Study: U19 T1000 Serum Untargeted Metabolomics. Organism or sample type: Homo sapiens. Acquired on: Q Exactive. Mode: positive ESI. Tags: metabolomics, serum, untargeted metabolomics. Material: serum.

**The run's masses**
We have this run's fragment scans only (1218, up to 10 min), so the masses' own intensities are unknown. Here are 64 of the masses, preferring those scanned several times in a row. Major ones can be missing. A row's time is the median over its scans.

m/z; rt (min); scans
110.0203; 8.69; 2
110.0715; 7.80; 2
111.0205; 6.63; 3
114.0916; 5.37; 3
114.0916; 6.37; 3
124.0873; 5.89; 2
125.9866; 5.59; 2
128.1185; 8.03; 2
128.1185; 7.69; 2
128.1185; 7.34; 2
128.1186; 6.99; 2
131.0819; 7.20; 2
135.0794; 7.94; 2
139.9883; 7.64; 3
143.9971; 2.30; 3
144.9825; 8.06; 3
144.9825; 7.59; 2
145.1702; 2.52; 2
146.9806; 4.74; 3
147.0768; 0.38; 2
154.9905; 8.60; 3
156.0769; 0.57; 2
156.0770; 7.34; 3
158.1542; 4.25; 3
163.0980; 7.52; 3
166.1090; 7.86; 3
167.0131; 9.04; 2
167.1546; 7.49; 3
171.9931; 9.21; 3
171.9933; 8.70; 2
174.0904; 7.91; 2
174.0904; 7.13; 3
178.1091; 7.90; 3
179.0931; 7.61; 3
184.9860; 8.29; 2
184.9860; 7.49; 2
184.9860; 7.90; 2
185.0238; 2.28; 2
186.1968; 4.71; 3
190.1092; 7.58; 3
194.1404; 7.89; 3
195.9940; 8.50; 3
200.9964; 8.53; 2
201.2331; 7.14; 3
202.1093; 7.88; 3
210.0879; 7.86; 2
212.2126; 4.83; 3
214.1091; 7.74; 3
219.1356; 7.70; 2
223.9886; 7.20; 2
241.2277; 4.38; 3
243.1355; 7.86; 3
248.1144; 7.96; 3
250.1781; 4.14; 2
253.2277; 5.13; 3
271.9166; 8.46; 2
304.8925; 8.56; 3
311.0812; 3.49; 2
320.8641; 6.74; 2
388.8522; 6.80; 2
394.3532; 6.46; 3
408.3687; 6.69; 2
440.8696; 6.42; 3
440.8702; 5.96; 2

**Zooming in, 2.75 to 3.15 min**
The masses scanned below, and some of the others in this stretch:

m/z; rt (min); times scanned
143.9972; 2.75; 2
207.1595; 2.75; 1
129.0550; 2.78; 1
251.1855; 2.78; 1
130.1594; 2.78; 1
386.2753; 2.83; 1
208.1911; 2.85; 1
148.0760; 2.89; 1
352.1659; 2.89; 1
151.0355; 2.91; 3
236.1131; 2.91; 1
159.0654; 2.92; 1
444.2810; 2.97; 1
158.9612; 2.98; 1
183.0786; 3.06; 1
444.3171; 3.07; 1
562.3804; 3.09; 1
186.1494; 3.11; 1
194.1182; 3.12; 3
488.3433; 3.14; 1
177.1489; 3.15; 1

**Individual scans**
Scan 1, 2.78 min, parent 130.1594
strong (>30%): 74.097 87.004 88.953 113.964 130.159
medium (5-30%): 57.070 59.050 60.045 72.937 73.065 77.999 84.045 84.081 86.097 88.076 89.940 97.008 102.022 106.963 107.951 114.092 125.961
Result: Best ion formula, uncertain: C8H20N+. This scan alone may not settle the call. Much of the strong signal is not assigned to this ion.

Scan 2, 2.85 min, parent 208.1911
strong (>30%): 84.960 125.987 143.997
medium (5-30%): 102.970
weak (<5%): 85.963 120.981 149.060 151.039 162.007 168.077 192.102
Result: Best ion formula, uncertain: C10H26NO3+. This spectrum alone may not be enough to confirm it. Much of the strong signal is not assigned to this ion.

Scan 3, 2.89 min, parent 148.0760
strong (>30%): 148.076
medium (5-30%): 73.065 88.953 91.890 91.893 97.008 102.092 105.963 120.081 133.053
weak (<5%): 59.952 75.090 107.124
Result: The ion is C9H10NO+.

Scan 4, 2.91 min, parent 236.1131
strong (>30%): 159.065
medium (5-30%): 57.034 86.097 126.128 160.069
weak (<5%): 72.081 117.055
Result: Likely triacetin, CC(=O)OCC(COC(C)=O)OC(C)=O (C9H14O6, [M+NH4]+).
Candidates for C9H14O6 [M+NH4]+, with the chance of each:
  triacetin, CC(=O)OCC(COC(C)=O)OC(C)=O, p=82%
  something else, p=18%
Peak assignments:
  m/z 159.065 C7H11O4+ loss of C2H7NO2
  m/z 57.034 C3H5O+

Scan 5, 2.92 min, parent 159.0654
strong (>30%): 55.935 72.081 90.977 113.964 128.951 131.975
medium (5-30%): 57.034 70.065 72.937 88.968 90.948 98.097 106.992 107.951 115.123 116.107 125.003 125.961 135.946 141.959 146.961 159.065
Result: The ion is C7H11O4+. This scan alone may not settle the call. Much of the strong signal is not assigned to this ion.

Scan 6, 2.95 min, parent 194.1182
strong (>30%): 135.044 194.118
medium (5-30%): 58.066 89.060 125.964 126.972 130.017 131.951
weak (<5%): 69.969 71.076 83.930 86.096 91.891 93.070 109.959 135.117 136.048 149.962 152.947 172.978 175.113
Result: Best ion formula, uncertain: C11H16NO2+.
Candidates for C11H16NO2 [M]+, with the chance of each:
  (3-carboxyphenyl)methyl-trimethylazanium, C[N+](C)(C)Cc1cccc(C(=O)O)c1, p=39%
  (4-carboxyphenyl)methyl-trimethylazanium, C[N+](C)(C)Cc1ccc(C(=O)O)cc1, p=5%
  something else, p=56%
Peak assignments:
  m/z 194.118 precursor
  m/z 135.117 C10H15+ loss of CHNO2
  m/z 135.044 C8H7O2+ loss of C3H9N
  m/z 93.070 C7H9+
  m/z 86.096 C5H12N+
  m/z 58.066 C3H8N+

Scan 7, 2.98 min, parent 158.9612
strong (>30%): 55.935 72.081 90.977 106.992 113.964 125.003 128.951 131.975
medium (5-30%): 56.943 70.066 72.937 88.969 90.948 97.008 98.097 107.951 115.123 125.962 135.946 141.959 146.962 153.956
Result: Likely inorganic or metal-containing ion.

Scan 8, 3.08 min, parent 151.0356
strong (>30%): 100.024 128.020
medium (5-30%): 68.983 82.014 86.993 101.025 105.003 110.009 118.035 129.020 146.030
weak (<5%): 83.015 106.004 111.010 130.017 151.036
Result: Likely magnesium adduct ion: MgC5H7N2O2+.

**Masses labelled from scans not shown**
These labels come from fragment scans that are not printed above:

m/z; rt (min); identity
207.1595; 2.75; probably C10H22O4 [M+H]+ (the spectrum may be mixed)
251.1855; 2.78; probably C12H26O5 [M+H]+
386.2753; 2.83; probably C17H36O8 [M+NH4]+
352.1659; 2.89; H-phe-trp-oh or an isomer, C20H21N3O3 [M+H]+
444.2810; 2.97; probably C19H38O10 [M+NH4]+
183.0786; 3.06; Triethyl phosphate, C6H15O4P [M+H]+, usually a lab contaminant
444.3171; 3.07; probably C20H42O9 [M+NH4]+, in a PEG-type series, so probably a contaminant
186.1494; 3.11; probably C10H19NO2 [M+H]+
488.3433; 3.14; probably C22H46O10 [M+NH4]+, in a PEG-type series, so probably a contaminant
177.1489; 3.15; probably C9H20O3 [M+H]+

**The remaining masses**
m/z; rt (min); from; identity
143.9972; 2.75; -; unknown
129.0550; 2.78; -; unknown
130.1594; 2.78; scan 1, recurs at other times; tentatively C8H20N+ (the spectrum may be mixed) (perhaps background, or a peak's tail)
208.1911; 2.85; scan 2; tentatively C10H26NO3+ (the spectrum may be mixed)
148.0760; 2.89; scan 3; probably C9H10NO+
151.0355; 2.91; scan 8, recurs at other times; probably a magnesium adduct ion (perhaps background, or a peak's tail)
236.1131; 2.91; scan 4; likely triacetin, C9H14O6 [M+NH4]+
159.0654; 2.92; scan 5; probably C7H11O4+ (the spectrum may be mixed)
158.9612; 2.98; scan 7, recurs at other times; probably an inorganic or metal-containing ion (perhaps background, or a peak's tail)
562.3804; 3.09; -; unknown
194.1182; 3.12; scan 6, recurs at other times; tentatively C11H16NO2+ (perhaps background, or a peak's tail)